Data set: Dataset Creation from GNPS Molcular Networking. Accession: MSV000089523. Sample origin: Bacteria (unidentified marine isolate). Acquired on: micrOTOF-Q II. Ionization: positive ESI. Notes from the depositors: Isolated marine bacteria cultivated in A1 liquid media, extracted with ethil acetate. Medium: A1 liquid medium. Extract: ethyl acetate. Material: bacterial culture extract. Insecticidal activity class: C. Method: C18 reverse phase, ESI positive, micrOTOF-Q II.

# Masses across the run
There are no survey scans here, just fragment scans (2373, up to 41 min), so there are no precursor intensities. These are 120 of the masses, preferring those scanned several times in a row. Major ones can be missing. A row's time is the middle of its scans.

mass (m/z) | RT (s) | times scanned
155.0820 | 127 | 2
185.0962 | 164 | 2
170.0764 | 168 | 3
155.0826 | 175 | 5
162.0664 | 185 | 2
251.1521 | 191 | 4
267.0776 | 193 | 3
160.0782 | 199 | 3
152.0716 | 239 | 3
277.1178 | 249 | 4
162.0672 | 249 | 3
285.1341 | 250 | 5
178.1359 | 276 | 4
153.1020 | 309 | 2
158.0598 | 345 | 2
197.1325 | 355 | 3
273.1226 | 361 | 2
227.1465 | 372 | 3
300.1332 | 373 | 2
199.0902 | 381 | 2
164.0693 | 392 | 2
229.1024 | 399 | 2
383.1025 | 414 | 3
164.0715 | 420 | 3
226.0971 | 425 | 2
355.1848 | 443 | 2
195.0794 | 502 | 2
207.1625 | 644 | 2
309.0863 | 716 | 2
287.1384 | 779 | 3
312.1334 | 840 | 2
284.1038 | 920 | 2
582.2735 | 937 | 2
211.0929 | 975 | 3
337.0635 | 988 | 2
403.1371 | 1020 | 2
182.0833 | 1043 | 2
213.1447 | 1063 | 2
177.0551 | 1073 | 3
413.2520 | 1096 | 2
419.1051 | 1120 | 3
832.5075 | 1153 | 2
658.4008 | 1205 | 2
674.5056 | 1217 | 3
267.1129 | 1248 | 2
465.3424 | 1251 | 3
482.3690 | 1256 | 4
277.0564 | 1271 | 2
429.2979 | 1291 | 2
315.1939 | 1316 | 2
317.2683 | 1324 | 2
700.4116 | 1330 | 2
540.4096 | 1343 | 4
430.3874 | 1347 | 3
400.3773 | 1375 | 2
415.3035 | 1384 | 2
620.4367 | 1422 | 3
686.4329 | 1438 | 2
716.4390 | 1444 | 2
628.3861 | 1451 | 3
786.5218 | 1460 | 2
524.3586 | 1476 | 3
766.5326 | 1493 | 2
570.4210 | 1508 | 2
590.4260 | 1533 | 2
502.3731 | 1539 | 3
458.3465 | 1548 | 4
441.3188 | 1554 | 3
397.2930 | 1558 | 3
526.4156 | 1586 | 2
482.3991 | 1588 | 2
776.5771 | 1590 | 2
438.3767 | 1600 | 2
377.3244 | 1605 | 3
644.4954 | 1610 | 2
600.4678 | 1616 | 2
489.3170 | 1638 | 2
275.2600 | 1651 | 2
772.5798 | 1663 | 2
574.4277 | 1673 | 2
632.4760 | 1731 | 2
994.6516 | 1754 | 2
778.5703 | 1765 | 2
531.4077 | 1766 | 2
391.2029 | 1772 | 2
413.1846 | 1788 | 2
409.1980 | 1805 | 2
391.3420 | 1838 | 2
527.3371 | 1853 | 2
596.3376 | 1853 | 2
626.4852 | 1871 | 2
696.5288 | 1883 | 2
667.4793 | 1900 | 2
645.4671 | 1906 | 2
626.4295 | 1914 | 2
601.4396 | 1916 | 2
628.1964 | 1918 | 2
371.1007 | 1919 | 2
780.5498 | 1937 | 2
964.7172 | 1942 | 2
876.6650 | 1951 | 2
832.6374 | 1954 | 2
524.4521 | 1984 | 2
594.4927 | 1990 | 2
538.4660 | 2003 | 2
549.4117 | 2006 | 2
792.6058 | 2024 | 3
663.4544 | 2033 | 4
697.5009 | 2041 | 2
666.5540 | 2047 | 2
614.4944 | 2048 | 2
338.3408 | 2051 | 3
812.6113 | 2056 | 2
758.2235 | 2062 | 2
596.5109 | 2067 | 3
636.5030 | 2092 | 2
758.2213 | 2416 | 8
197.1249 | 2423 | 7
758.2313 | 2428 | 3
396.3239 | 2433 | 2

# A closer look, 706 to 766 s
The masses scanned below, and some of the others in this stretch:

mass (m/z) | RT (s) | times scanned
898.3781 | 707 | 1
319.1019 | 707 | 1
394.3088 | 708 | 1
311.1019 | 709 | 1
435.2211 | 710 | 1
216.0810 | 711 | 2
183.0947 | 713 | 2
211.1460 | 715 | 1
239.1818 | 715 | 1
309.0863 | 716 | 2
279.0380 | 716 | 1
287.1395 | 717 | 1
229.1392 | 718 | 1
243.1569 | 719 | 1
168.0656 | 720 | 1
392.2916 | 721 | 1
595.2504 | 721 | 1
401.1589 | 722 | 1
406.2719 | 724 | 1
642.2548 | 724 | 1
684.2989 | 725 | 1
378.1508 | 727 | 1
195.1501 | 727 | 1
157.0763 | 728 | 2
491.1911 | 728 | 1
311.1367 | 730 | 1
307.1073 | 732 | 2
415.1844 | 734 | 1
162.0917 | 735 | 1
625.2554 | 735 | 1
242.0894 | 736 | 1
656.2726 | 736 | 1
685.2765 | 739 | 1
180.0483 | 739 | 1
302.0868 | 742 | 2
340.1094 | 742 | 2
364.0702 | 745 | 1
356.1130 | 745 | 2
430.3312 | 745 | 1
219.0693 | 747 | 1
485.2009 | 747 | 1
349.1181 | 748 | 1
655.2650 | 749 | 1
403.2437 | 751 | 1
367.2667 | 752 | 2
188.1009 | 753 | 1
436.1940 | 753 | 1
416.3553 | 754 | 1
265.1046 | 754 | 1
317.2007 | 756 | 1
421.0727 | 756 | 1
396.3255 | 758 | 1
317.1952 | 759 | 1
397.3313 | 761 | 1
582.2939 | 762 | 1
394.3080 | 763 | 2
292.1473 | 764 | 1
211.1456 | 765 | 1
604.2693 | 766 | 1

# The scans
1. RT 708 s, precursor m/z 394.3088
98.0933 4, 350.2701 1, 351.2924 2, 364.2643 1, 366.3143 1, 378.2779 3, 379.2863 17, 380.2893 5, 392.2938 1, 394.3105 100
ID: Ion formula probably C27H40NO+.
Peaks:
  364.2643: C25H34NO+ (loss of C2H6)
  366.3143: C26H40N+ (loss of CO)
  378.2779: C26H36NO+ (loss of CH4)
  394.3105: C27H40NO+ precursor
Structure candidates for C27H39NO [M+H]+, most likely first:
  CC1CCC2C(C)C3C(CC4C5CCC6=CC(=O)C=CC6(C)C5CCC43C)N2C1 (in silico), p=0.16
  other, p=0.84

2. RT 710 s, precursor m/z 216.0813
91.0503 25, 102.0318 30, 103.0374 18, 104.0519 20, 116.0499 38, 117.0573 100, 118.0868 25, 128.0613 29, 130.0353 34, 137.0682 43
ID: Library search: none. Formula: undetermined. Small ions: 103.0374 C4H7O3+.

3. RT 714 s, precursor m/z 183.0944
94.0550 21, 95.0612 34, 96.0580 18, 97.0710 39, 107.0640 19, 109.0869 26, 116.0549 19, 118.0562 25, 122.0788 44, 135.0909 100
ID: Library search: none. Formula: undetermined. Precursor loses CH4S to 135.0909. Small ions: 122.0788 C4H12NO3+, 95.0612 C5H7N2+.

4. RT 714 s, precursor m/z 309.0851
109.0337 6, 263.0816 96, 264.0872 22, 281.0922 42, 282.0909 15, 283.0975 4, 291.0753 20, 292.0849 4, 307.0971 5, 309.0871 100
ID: Likely Flazin, O=C(O)c1cc2c([nH]c3ccccc32)c(-c2ccc(CO)o2)n1 (C17H12N2O4, [M+H]+).
Peaks:
  263.0816: C16H11N2O2+ (loss of CH2O2)
  281.0922: C16H13N2O3+ (loss of CO)
  291.0753: C17H11N2O3+ (loss of H2O)
  309.0871: C17H13N2O4+ precursor
Structure candidates for C17H12N2O4 [M+H]+, most likely first:
  Flazin, O=C(O)c1cc2c([nH]c3ccccc32)c(-c2ccc(CO)o2)n1, p=0.73
  other, p=0.27

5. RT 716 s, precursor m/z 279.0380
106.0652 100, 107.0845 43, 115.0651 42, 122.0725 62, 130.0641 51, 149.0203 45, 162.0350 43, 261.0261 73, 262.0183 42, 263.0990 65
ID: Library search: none. Formula: undetermined. Precursor loses H2O to 261.0261.

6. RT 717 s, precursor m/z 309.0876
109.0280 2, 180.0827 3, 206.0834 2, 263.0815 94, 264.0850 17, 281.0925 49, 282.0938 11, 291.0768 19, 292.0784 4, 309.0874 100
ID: Likely Flazin, O=C(O)c1cc2c([nH]c3ccccc32)c(-c2ccc(CO)o2)n1 (C17H12N2O4, [M+H]+).
Peaks:
  263.0815: C16H11N2O2+ (loss of CH2O2)
  281.0925: C16H13N2O3+ (loss of CO)
  291.0768: C17H11N2O3+ (loss of H2O)
  309.0874: C17H13N2O4+ precursor
Structure candidates for C17H12N2O4 [M+H]+, most likely first:
  Flazin, O=C(O)c1cc2c([nH]c3ccccc32)c(-c2ccc(CO)o2)n1, p=0.74
  other, p=0.26

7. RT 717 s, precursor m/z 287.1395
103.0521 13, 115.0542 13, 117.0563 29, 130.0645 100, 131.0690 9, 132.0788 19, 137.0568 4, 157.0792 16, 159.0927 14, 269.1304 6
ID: Ion C16H19N2O3+, likely [M+H]+ of C16H18N2O3; structure open.
Peaks:
  103.0521: C8H7+
  115.0542: C9H7+
  130.0645: C9H8N+
  132.0788: C9H10N+
  159.0927: C10H11N2+
  269.1304: C16H17N2O2+ (loss of H2O)

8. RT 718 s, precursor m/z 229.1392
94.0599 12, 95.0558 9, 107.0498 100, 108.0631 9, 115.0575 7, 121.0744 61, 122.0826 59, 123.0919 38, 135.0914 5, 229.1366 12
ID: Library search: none. Formula: undetermined. Small ions: 123.0919 C7H11N2+, 108.0631 C3H10NO3+.

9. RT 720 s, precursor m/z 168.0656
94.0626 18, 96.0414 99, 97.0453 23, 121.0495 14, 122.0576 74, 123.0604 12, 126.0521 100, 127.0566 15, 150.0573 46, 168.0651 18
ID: The ion is C8H10NO3+. This scan alone may not settle the call. Some main peaks are unassigned, so the spectrum may be mixed.

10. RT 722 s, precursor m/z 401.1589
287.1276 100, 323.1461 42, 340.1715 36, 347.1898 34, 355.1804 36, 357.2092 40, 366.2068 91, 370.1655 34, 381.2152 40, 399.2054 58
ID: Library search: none. Formula: undetermined.

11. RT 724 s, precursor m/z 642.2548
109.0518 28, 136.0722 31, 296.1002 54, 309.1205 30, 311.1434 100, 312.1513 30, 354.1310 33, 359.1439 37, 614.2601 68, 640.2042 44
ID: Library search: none. Ranked ion formulas (unconfirmed): C33H40NO12+ 0.23; C26H44NO17+ 0.11. Precursor loses CO to 614.2601.

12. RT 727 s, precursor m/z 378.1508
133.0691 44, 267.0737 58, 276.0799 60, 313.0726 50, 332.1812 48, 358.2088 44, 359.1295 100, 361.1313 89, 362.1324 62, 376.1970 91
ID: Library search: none. Formula: undetermined.

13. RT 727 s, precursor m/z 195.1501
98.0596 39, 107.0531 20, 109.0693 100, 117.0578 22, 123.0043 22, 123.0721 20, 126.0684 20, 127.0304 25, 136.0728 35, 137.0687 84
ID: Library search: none. Formula: undetermined.

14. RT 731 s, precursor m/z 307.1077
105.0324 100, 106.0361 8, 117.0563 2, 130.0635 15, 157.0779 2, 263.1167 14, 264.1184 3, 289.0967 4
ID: Tentatively 2-benzamido-3-(1H-indol-3-yl)prop-2-enoic acid, O=C(O)C(=Cc1c[nH]c2ccccc12)NC(=O)c1ccccc1 or a related isomer (C18H14N2O3, [M+H]+).
Peaks:
  105.0324: C7H5O+
  130.0635: C9H8N+
  263.1167: C17H15N2O+ (loss of CO2)
Structure candidates for C18H14N2O3 [M+H]+, most likely first:
  2-benzamido-3-(1H-indol-3-yl)prop-2-enoic acid, O=C(O)C(=Cc1c[nH]c2ccccc12)NC(=O)c1ccccc1, p=0.45
  other, p=0.55

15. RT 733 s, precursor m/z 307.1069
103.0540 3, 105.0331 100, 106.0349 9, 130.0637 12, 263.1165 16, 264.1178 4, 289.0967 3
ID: Tentatively 2-benzamido-3-(1H-indol-3-yl)prop-2-enoic acid, O=C(O)C(=Cc1c[nH]c2ccccc12)NC(=O)c1ccccc1 or a related isomer (C18H14N2O3, [M+H]+).
Peaks:
  105.0331: C7H5O+
  130.0637: C9H8N+
  263.1165: C17H15N2O+ (loss of CO2)
Structure candidates for C18H14N2O3 [M+H]+, most likely first:
  2-benzamido-3-(1H-indol-3-yl)prop-2-enoic acid, O=C(O)C(=Cc1c[nH]c2ccccc12)NC(=O)c1ccccc1, p=0.45
  other, p=0.55

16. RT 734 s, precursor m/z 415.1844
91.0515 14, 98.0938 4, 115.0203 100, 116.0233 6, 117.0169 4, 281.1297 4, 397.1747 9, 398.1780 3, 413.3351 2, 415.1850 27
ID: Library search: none. Ranked ion formulas (unconfirmed): C23H28FN2O2S+ 0.11.

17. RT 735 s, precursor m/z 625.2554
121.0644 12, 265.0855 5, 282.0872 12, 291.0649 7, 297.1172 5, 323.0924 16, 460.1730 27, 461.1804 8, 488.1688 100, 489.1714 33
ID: Ion C36H37N2O8+, likely [M+H]+ of C36H36N2O8; structure open.
Peaks:
  121.0644: C8H9O+
  265.0855: C17H13O3+
  291.0649: C18H11O4+
  460.1730: C27H26NO6+
  461.1804: C30H25N2O3+
  488.1688: C28H26NO7+
Structure candidates for C36H36N2O8 [M+H]+, most likely first:
  Cannabisin D, COc1cc(C2c3cc(O)c(OC)cc3C=C(C(=O)NCCc3ccc(O)cc3)C2C(=O)NCCc2ccc(O)cc2)ccc1O, p=0.11
  COc1cc(C2c3cc(O)c(OC)cc3C(=CC(=O)NCCc3ccc(O)cc3)C2C(=O)NCCc2ccc(O)cc2)ccc1O, p=0.05
  Grossamide or its isomer, COc1cc(C2Oc3c(OC)cc(C=CC(=O)NCCc4ccc(O)cc4)cc3C2C(=O)NCCc2ccc(O)cc2)ccc1O, p=0.03
  COc1cc(C=C(C(=O)NCCc2ccc(O)cc2)C(=Cc2ccc(O)c(OC)c2)C(=O)NCCc2ccc(O)cc2)ccc1O, p=0.03
  other, p=0.78

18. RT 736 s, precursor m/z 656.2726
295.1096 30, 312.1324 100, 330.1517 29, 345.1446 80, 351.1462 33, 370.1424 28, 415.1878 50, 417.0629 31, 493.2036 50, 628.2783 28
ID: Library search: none. Formula: undetermined. Precursor loses CO to 628.2783.

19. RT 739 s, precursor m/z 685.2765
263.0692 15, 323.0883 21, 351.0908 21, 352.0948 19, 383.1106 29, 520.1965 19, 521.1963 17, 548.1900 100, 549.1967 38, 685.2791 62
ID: [M+H]+ of C38H40N2O10; probably COc1cc(C2c3c(cc(OC)c(O)c3OC)C=C(C(=O)NCCc3ccc(O)cc3)C2C(=O)NCCc2ccc(O)cc2)cc(OC)c1O or a near isomer. Likely class: Aryltetralin lignans.
Peaks:
  352.0948: C23H14NO3+
  520.1965: C29H30NO8+
  521.1963: C33H29O6+
  548.1900: C30H30NO9+
  549.1967: C33H29N2O6+
  685.2791: C38H41N2O10+ precursor
Structure candidates for C38H40N2O10 [M+H]+, most likely first:
  COc1cc(C2c3c(cc(OC)c(O)c3OC)C=C(C(=O)NCCc3ccc(O)cc3)C2C(=O)NCCc2ccc(O)cc2)cc(OC)c1O, p=0.43
  COc1cc(C2c3c(cc(OC)c(OC)c3OC)C=C(C(=O)NCCc3ccc(O)cc3)C2C(=O)NCCc2ccc(O)cc2)cc(O)c1O (in silico), p=0.04
  CCN(C(=O)C1=Cc2cc(OC)c(O)c(OC)c2C(c2cc(OC)c(O)c(OC)c2)C1C(=O)N(CC)c1ccc(O)cc1)c1ccc(O)cc1, p=0.03
  other, p=0.50

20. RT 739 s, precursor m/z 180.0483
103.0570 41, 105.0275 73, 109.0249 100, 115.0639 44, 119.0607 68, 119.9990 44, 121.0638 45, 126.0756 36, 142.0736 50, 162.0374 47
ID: Ion formula probably C9H10NOS+. This scan alone may not settle the call. Some main peaks are unassigned, so the spectrum may be mixed.

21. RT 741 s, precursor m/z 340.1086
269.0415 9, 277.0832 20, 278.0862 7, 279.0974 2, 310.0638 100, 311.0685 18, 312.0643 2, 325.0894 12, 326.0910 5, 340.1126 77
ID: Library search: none. Ranked ion formulas (unconfirmed): C19H19NO3P+ 0.44.

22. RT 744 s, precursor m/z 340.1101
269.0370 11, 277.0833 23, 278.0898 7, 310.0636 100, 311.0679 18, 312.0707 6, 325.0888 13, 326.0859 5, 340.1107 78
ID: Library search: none. Ranked ion formulas (unconfirmed): C19H19NO3P+ 0.76; C18H18N3O2S+ 0.09. Top candidate: [M+H]+ of C19H18NO3P. Under C19H19NO3P+: fragment formulas: 310.0636 C17H13NO3P+, 269.0370 C15H10O3P+.

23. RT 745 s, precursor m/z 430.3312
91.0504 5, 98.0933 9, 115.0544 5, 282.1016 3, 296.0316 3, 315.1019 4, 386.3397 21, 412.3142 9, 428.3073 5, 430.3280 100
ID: Ion formula probably C27H44NO3+.

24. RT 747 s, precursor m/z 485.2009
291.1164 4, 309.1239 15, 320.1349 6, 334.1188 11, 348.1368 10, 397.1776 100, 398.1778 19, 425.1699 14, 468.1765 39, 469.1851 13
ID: Ion formula probably C24H29N4O7+.
Peaks:
  334.1188: C19H16N3O3+
  397.1776: C22H25N2O5+ (loss of C2H4N2O2)
  425.1699: C23H25N2O6+ (loss of CH4N2O)
  468.1765: C24H26N3O7+ (loss of NH3)

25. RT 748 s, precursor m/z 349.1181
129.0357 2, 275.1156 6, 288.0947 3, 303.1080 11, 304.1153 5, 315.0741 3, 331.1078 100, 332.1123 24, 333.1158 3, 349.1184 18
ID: Ion C20H17N2O4+, likely [M+H]+ of C20H16N2O4; structure open.
Peaks:
  275.1156: C18H15N2O+ (loss of C2H2O3)
  303.1080: C19H15N2O2+ (loss of CH2O2)
  331.1078: C20H15N2O3+ (loss of H2O)
  349.1184: C20H17N2O4+ precursor

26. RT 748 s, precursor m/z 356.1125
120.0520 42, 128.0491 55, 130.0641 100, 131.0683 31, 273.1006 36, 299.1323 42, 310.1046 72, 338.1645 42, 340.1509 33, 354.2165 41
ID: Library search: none. Formula: undetermined. Precursor loses CH2O2 to 310.1046.

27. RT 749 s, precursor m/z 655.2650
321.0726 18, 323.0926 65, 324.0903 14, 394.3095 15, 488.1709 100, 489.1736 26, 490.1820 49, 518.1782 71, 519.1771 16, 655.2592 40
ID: Ion formula probably C37H39N2O9+.
Peaks:
  488.1709: C28H26NO7+
  518.1782: C29H28NO8+
  655.2592: C37H39N2O9+ precursor

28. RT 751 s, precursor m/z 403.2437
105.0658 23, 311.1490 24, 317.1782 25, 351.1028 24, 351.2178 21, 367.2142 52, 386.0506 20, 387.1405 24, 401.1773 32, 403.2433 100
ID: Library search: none. Formula: undetermined.

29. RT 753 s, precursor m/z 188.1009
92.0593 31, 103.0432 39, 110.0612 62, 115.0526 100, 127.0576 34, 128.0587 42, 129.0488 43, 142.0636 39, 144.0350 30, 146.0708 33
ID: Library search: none. Formula: undetermined.

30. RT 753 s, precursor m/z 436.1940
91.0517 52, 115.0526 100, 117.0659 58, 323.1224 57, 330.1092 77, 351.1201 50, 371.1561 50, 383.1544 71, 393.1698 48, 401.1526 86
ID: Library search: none. Formula: undetermined. Precursor loses H2O + NH3 to 401.1526.

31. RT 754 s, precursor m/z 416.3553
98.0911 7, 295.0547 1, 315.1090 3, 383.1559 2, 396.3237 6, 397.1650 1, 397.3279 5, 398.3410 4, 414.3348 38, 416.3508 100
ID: Ion formula probably C27H46NO2+. This scan alone may not settle the call.

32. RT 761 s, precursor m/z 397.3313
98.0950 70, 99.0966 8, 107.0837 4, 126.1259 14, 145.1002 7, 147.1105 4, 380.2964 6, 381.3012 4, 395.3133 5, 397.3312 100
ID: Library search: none. Formula: undetermined. Small ions: 147.1105 C6H15N2O2+, 126.1259 C8H16N+, 98.0950 C6H12N+.

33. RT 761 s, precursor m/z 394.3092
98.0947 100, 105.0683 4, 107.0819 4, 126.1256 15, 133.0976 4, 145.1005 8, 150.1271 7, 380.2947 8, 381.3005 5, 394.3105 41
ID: Ion C27H40NO+, likely [M+H]+ of C27H39NO; structure open. Likely class: Steroids and steroid derivatives.
Peaks:
  98.0947: C6H12N+
  126.1256: C8H16N+
  145.1005: C11H13+
  150.1271: C10H16N+
  380.2947: C26H38NO+ (loss of CH2)
  394.3105: C27H40NO+ precursor

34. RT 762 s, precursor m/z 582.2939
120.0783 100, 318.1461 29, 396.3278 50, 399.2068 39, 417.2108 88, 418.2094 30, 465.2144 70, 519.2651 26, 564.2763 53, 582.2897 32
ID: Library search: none. Ranked ion formulas (unconfirmed): C29H44NO11+ 0.19. Precursor loses H2O to 564.2763.

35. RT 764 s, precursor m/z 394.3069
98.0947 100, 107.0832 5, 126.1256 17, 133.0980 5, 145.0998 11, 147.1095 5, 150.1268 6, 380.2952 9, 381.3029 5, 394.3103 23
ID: Ion C27H40NO+, likely [M+H]+ of C27H39NO; structure open. Likely class: Steroids and steroid derivatives.
Peaks:
  98.0947: C6H12N+
  107.0832: C8H11+
  126.1256: C8H16N+
  145.0998: C11H13+
  150.1268: C10H16N+
  380.2952: C26H38NO+ (loss of CH2)
  394.3103: C27H40NO+ precursor

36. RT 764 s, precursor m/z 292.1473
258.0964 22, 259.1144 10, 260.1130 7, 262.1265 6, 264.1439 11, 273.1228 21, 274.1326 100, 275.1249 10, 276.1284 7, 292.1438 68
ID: Ion C18H18N3O+, likely [M+H]+ of C18H17N3O; structure open. This scan alone may not settle the call.
Peaks:
  274.1326: C18H16N3+ (loss of H2O)
  292.1438: C18H18N3O+ precursor

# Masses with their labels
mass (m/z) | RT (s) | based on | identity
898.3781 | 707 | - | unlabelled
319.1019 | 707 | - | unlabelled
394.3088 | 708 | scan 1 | tentatively C27H40NO+
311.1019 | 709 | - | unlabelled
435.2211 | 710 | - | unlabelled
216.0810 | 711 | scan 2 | unlabelled
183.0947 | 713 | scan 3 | unlabelled
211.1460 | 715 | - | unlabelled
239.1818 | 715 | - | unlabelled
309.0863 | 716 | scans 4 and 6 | likely Flazin, C17H12N2O4 [M+H]+
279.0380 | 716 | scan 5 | unlabelled
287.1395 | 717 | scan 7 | probably C16H18N2O3 [M+H]+
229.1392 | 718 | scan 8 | unlabelled
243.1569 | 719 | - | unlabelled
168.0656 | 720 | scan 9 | probably C8H10NO3+ (the spectrum may be mixed)
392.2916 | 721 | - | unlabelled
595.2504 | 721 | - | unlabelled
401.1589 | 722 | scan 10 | unlabelled
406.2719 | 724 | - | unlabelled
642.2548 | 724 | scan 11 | unlabelled
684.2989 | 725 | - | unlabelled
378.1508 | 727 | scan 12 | unlabelled
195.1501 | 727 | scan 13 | unlabelled
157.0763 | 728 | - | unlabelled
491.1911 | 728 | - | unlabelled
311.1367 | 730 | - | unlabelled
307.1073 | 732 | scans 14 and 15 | tentatively 2-benzamido-3-(1H-indol-3-yl)prop-2-enoic acid or an isomer, C18H14N2O3 [M+H]+
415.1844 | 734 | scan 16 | unlabelled
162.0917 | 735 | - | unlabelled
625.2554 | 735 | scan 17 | probably C36H36N2O8 [M+H]+
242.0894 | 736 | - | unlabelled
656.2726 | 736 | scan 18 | unlabelled
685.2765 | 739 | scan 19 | likely COc1cc(C2c3c(cc(OC)c(O)c3OC)C=C(C(=O)NCCc3ccc(O)cc3)C2C(=O)NCCc2ccc(O)cc2)cc(OC)c1O or an isomer, C38H40N2O10 [M+H]+
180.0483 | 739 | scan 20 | tentatively C9H10NOS+ (the spectrum may be mixed)
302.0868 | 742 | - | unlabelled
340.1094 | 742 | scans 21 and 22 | unlabelled
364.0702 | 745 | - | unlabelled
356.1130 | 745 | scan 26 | unlabelled
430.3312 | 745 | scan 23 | tentatively C27H44NO3+
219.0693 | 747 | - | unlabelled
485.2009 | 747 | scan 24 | tentatively C24H29N4O7+
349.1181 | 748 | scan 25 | probably C20H16N2O4 [M+H]+
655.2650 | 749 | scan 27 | tentatively C37H39N2O9+
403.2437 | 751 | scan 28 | unlabelled
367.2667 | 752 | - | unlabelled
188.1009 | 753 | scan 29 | unlabelled
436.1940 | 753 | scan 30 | unlabelled
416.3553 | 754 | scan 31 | tentatively C27H46NO2+
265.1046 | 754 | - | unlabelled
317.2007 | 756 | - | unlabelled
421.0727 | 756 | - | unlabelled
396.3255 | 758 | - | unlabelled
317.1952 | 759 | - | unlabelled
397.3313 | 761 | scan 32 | unlabelled
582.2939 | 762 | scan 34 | unlabelled
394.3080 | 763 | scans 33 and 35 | probably C27H39NO [M+H]+
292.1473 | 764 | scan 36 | probably C18H17N3O [M+H]+
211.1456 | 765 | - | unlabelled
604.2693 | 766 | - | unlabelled